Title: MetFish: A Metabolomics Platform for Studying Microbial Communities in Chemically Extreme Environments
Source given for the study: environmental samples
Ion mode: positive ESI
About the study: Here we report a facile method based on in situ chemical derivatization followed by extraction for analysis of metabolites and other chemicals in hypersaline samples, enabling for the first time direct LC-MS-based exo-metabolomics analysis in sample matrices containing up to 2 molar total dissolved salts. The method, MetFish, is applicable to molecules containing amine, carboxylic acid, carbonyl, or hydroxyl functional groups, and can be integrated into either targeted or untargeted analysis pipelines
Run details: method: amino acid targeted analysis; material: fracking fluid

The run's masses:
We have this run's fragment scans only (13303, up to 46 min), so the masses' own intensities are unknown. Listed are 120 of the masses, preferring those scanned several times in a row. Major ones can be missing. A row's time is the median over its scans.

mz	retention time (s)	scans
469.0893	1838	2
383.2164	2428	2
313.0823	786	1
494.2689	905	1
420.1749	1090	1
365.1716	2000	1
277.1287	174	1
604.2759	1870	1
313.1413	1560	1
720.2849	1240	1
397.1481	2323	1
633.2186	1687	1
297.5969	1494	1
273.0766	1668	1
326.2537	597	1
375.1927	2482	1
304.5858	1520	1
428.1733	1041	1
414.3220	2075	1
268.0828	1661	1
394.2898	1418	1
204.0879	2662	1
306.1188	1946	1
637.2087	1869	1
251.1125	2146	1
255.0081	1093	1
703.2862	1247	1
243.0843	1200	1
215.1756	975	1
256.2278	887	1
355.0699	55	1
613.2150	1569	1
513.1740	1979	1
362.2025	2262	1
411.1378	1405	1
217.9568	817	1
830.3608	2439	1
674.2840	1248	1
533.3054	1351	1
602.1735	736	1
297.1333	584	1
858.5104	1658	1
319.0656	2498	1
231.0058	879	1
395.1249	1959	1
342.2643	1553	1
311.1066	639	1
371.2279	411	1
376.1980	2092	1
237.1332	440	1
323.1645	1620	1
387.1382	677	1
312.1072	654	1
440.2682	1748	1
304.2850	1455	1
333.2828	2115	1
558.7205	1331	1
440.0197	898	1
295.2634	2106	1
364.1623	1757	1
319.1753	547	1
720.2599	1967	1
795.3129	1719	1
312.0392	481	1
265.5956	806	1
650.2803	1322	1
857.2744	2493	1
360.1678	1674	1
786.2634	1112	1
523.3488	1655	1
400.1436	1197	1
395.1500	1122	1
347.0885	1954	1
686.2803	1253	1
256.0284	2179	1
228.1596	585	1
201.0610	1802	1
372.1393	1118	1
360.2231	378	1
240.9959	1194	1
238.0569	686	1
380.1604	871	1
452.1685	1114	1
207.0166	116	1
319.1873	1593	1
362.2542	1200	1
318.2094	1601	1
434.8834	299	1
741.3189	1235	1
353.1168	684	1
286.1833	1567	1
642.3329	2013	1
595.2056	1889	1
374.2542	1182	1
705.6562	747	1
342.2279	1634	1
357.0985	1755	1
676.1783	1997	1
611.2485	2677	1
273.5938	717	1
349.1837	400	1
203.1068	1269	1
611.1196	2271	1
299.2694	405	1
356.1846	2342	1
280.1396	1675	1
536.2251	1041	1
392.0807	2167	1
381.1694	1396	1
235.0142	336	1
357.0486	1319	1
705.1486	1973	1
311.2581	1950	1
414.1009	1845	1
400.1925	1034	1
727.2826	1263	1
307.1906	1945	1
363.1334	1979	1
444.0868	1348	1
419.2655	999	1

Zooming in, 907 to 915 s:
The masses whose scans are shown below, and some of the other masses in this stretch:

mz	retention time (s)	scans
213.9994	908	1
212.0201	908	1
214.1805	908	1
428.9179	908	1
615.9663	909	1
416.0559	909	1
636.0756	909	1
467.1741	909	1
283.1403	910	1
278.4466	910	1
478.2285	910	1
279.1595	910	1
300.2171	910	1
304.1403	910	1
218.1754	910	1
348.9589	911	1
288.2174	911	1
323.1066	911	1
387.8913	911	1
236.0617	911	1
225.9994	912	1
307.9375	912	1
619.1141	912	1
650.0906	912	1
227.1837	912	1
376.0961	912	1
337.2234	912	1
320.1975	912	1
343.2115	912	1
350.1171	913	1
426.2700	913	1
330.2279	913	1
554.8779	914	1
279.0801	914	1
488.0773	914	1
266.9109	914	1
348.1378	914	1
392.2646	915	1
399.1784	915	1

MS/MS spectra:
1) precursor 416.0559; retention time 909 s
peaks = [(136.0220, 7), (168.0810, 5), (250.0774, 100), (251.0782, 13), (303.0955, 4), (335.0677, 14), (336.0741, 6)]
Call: Ranked ion formulas (unconfirmed): C15H15FN3O8S+ 0.18.

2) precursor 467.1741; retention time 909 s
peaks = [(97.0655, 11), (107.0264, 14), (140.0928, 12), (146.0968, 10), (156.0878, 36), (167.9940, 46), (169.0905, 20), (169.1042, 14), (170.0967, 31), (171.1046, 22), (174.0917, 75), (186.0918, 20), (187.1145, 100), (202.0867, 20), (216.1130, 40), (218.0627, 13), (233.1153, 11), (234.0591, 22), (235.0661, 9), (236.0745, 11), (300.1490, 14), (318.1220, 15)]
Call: Fragments with one fitting formula: 146.0968 C10H12N+, 97.0655 C6H9O+.

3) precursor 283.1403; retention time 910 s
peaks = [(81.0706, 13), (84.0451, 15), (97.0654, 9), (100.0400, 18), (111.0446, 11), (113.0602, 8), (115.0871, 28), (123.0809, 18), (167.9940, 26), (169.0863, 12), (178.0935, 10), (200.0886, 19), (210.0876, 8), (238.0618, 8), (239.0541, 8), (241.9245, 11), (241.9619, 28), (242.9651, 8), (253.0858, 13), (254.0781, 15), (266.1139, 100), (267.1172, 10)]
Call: Ion formula probably C12H19N4O4+.
Peaks:
- 81.0706: C6H9+
- 84.0451: C4H6NO+
- 97.0654: C6H9O+
- 100.0400: C4H6NO2+
- 111.0446: C6H7O2+
- 113.0602: C6H9O2+
- 115.0871: C5H11N2O+
- 123.0809: C8H11O+
- 169.0863: C9H13O3+
- 210.0876: C9H12N3O3+
- 266.1139: C12H16N3O4+

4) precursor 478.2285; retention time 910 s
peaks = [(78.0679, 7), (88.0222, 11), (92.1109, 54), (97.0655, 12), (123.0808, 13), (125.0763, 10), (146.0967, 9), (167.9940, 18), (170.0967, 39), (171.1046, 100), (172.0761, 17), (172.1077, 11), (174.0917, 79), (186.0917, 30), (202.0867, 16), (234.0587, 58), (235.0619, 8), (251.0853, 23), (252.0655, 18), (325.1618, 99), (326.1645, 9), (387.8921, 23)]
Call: Fragments with one fitting formula: 146.0967 C10H12N+, 123.0808 C8H11O+, 97.0655 C6H9O+.

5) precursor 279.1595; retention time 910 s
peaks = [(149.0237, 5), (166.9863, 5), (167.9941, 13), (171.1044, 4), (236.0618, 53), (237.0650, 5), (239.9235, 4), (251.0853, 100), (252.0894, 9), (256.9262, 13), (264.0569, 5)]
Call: Composition C16H23O4+; not identified further. This scan alone may not settle the call. Some main peaks are unassigned, so the spectrum may be mixed.

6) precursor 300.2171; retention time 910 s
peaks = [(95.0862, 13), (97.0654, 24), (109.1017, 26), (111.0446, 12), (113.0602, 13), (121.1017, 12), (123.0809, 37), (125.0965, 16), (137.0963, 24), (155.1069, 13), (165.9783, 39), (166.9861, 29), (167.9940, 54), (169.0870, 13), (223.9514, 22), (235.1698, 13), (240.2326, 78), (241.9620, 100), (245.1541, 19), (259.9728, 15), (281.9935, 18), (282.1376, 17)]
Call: Ion formula probably C16H30NO4+.
Peaks:
- 95.0862: C7H11+
- 97.0654: C6H9O+
- 109.1017: C8H13+
- 111.0446: C6H7O2+
- 113.0602: C6H9O2+
- 121.1017: C9H13+
- 123.0809: C8H11O+
- 125.0965: C8H13O+
- 137.0963: C9H13O+
- 155.1069: C9H15O2+
- 169.0870: C9H13O3+
- 235.1698: C15H23O2+

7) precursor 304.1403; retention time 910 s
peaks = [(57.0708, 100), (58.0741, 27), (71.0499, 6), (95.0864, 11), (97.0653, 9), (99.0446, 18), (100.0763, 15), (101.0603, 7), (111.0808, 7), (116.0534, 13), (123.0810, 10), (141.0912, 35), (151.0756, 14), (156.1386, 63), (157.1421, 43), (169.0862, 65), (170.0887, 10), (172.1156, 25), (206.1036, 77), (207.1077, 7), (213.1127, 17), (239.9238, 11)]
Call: Ranked ion formulas (unconfirmed): C13H22NO7+ 0.50. Fragments with one fitting formula: 123.0810 C8H11O+, 111.0808 C7H11O+, 101.0603 C5H9O2+, 100.0763 C5H10NO+, 99.0446 C5H7O2+, 97.0653 C6H9O+, 95.0864 C7H11+, 71.0499 C4H7O+, 57.0708 C4H9+.

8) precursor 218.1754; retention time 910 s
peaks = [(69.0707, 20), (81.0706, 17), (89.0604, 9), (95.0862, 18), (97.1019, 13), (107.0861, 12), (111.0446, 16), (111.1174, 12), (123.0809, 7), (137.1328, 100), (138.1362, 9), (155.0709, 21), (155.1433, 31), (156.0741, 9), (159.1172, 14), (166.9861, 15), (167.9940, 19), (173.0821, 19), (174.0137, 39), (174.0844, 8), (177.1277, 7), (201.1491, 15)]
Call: Composition C11H24NO3+; not identified further.
Peaks:
- 69.0707: C5H9+
- 81.0706: C6H9+
- 95.0862: C7H11+
- 97.1019: C7H13+
- 107.0861: C8H11+
- 111.0446: C6H7O2+
- 111.1174: C8H15+
- 123.0809: C8H11O+
- 137.1328: C10H17+
- 155.1433: C10H19O+
- 201.1491: C11H21O3+

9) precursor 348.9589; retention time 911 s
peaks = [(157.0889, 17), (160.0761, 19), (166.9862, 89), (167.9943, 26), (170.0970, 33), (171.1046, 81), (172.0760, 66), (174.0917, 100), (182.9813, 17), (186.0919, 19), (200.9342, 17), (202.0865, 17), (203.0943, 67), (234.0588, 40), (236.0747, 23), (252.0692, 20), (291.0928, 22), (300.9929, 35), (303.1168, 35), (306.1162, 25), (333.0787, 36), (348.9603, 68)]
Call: No confident match or formula.

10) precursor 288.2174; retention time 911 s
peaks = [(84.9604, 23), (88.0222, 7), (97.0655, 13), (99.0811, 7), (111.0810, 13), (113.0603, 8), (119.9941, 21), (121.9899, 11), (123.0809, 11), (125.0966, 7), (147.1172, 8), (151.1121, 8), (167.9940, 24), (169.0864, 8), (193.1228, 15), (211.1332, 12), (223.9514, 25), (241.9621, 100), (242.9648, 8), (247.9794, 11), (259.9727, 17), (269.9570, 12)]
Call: Ion formula probably C15H30NO4+. Some main peaks are unassigned, so the spectrum may be mixed.

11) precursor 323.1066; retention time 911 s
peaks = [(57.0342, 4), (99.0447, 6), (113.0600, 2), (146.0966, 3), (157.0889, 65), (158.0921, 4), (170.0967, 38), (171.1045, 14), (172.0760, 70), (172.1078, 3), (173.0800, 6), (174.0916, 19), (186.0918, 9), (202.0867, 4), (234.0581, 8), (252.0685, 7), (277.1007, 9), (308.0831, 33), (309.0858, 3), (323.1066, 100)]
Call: Ion C15H19N2O4S+, likely [M+H]+ of C15H18N2O4S; structure open. Likely class: Naphthalenes.
Possible structures for C15H18N2O4S [M+H]+ (probability):
- CN(C)c1cccc2c(S(=O)(=O)N(C)CC(=O)O)cccc12 0.40
- CC(NS(=O)(=O)c1cccc2c(N(C)C)cccc12)C(=O)O 0.19
- not listed 0.41
Peaks:
- 57.0342: C3H5O+
- 99.0447: C5H7O2+
- 157.0889: C11H11N+•
- 172.0760: C11H10NO+
- 186.0918: C12H12NO+
- 202.0867: C12H12NO2+
- 308.0831: C14H16N2O4S+•
- 323.1066: C15H19N2O4S+ precursor

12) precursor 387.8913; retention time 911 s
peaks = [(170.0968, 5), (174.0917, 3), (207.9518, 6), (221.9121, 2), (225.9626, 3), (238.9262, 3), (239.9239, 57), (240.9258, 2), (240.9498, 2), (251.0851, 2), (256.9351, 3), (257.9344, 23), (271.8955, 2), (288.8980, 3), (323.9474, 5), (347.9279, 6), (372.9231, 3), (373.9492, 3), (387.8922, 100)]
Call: Reads as inorganic or metal-containing ion.

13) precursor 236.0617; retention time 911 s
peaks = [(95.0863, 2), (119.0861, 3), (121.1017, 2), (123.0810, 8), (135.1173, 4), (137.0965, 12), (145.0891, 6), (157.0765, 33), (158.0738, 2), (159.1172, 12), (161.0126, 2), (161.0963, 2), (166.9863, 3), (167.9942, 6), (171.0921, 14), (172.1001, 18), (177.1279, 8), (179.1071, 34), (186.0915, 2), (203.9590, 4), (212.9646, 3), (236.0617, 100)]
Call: Fragments with one fitting formula: 157.0765 C10H9N2+.

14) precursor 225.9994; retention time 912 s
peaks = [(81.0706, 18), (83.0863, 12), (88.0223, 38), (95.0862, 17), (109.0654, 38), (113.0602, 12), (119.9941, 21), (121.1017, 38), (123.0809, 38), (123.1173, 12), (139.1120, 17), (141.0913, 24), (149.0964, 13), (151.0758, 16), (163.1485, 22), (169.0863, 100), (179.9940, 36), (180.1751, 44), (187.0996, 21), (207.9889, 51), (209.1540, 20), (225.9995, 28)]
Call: Mass differences fit H2O to 207.9889, CH2O2 to 179.9940.

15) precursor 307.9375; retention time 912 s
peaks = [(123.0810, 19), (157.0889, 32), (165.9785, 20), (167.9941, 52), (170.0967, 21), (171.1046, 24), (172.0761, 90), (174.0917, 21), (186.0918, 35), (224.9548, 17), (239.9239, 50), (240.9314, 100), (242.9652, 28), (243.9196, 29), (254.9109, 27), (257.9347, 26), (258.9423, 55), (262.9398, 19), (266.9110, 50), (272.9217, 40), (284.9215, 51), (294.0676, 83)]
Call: No annotation.

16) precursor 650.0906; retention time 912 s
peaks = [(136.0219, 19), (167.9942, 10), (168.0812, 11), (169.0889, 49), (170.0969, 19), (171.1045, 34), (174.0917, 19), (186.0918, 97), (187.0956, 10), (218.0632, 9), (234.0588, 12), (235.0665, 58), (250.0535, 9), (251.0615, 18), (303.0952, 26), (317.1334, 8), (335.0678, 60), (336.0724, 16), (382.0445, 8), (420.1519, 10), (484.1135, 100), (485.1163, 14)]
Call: Unknown.

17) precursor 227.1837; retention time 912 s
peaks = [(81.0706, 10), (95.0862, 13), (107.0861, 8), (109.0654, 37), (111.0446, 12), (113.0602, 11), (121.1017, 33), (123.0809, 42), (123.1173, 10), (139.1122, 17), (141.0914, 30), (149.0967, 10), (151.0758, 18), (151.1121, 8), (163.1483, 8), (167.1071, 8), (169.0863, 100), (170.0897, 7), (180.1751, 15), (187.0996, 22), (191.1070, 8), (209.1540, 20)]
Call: Fragments with one fitting formula: 123.1173 C9H15+, 95.0862 C7H11+, 81.0706 C6H9+.

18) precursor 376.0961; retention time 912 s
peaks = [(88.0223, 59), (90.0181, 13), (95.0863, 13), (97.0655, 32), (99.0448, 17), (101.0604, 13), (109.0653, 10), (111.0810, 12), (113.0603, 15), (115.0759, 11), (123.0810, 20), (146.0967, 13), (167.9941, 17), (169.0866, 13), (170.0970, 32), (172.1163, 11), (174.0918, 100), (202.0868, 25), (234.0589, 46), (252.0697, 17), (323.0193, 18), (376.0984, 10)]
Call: Ranked ion formulas (unconfirmed): C17H18N3O5S+ 0.19. Fragments with one fitting formula: 146.0967 C10H12N+, 123.0810 C8H11O+, 115.0759 C6H11O2+, 113.0603 C6H9O2+, 111.0810 C7H11O+, 109.0653 C7H9O+, 101.0604 C5H9O2+, 99.0448 C5H7O2+, 97.0655 C6H9O+, 95.0863 C7H11+.

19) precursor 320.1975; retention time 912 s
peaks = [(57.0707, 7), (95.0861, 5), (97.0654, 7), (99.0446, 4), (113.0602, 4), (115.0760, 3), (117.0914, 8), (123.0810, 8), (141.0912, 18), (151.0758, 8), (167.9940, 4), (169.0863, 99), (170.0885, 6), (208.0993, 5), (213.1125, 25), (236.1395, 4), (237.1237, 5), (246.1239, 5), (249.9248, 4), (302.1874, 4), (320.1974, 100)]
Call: Level 4: C17H26N3O3+.
Peaks:
- 57.0707: C4H9+
- 95.0861: C7H11+
- 97.0654: C6H9O+
- 99.0446: C5H7O2+
- 117.0914: C6H13O2+
- 123.0810: C8H11O+
- 141.0912: C8H13O2+
- 151.0758: C9H11O2+
- 169.0863: C9H13O3+
- 213.1125: C9H15N3O3+•
- 236.1395: C12H18N3O2+
- 237.1237: C12H17N2O3+
- 302.1874: C17H24N3O2+
- 320.1974: C17H26N3O3+ precursor

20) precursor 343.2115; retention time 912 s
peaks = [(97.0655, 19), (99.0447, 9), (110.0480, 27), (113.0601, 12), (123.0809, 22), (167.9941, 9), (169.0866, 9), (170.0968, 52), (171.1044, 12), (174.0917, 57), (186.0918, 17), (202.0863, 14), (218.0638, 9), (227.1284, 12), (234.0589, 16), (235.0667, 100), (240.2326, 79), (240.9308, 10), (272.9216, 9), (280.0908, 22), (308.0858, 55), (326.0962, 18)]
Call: Fragments with one fitting formula: 123.0809 C8H11O+, 113.0601 C6H9O2+, 99.0447 C5H7O2+, 97.0655 C6H9O+.

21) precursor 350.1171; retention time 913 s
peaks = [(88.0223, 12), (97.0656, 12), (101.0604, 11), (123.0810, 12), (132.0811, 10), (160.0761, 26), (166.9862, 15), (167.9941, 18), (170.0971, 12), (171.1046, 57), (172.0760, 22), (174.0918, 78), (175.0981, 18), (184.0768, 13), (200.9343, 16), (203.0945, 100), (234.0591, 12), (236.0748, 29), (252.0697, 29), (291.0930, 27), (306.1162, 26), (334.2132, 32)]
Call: Composition C16H20N3O4S+; not identified further. Another ion of the same compound would help confirm this.
Peaks:
- 88.0223: C3H6NS+
- 97.0656: C6H9O+
- 101.0604: C5H9O2+
- 123.0810: C8H11O+
- 132.0811: C9H10N+
- 160.0761: C10H10NO+
- 172.0760: C11H10NO+
- 203.0945: C12H13NO2+•
- 234.0591: C12H12NO2S+
- 236.0748: C12H14NO2S+
- 252.0697: C12H14NO3S+
- 291.0930: C15H17NO3S+•

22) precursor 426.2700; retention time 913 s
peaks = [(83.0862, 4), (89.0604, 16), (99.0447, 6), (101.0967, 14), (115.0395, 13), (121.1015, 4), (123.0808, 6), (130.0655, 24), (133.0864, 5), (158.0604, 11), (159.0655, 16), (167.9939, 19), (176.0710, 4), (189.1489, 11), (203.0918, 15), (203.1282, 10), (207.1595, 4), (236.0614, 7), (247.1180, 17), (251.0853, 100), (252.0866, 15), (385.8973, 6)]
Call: Ion formula probably C19H40NO9+. The call may need more than this one scan.

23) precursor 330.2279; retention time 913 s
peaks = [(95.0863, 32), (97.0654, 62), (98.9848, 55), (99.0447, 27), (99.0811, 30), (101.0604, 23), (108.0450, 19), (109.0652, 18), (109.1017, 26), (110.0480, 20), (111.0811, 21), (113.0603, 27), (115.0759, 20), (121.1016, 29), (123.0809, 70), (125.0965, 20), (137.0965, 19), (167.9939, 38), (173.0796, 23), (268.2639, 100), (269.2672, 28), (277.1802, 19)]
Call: Ion C17H32NO5+, likely [M+NH4]+ of C17H28O5; structure open.
Peaks:
- 95.0863: C7H11+
- 97.0654: C6H9O+
- 99.0447: C5H7O2+
- 99.0811: C6H11O+
- 101.0604: C5H9O2+
- 109.0652: C7H9O+
- 109.1017: C8H13+
- 111.0811: C7H11O+
- 113.0603: C6H9O2+
- 115.0759: C6H11O2+
- 121.1016: C9H13+
- 123.0809: C8H11O+
- 125.0965: C8H13O+
- 137.0965: C9H13O+
- 277.1802: C17H25O3+

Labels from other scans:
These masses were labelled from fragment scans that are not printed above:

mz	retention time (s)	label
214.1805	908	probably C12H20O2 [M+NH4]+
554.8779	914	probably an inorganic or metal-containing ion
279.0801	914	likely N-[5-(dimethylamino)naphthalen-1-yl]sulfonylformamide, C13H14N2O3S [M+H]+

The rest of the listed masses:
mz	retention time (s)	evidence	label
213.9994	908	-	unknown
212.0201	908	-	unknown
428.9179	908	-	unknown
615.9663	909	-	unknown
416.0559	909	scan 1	unknown
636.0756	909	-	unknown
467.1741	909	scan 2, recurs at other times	unknown (perhaps background, or a peak's tail)
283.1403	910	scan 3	tentatively C12H19N4O4+
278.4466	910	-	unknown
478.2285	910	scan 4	unknown
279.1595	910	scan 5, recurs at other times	probably C16H23O4+ (the spectrum may be mixed) (perhaps background, or a peak's tail)
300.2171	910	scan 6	tentatively C16H30NO4+
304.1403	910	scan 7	unknown
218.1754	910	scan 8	C11H24NO3+
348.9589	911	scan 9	unknown
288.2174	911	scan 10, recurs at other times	tentatively C15H30NO4+ (the spectrum may be mixed) (perhaps background, or a peak's tail)
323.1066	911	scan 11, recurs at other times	probably C15H18N2O4S [M+H]+ (perhaps background, or a peak's tail)
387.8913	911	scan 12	probably an inorganic or metal-containing ion
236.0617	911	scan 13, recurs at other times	unknown (perhaps background, or a peak's tail)
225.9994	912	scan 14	unknown
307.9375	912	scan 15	unknown
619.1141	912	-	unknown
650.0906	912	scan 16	unknown
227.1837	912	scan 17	unknown
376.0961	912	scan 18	unknown
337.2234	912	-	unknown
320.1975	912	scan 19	C17H26N3O3+
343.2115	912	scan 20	unknown
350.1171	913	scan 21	probably C16H20N3O4S+
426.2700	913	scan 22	tentatively C19H40NO9+
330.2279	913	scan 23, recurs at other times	probably C17H28O5 [M+NH4]+ (perhaps background, or a peak's tail)
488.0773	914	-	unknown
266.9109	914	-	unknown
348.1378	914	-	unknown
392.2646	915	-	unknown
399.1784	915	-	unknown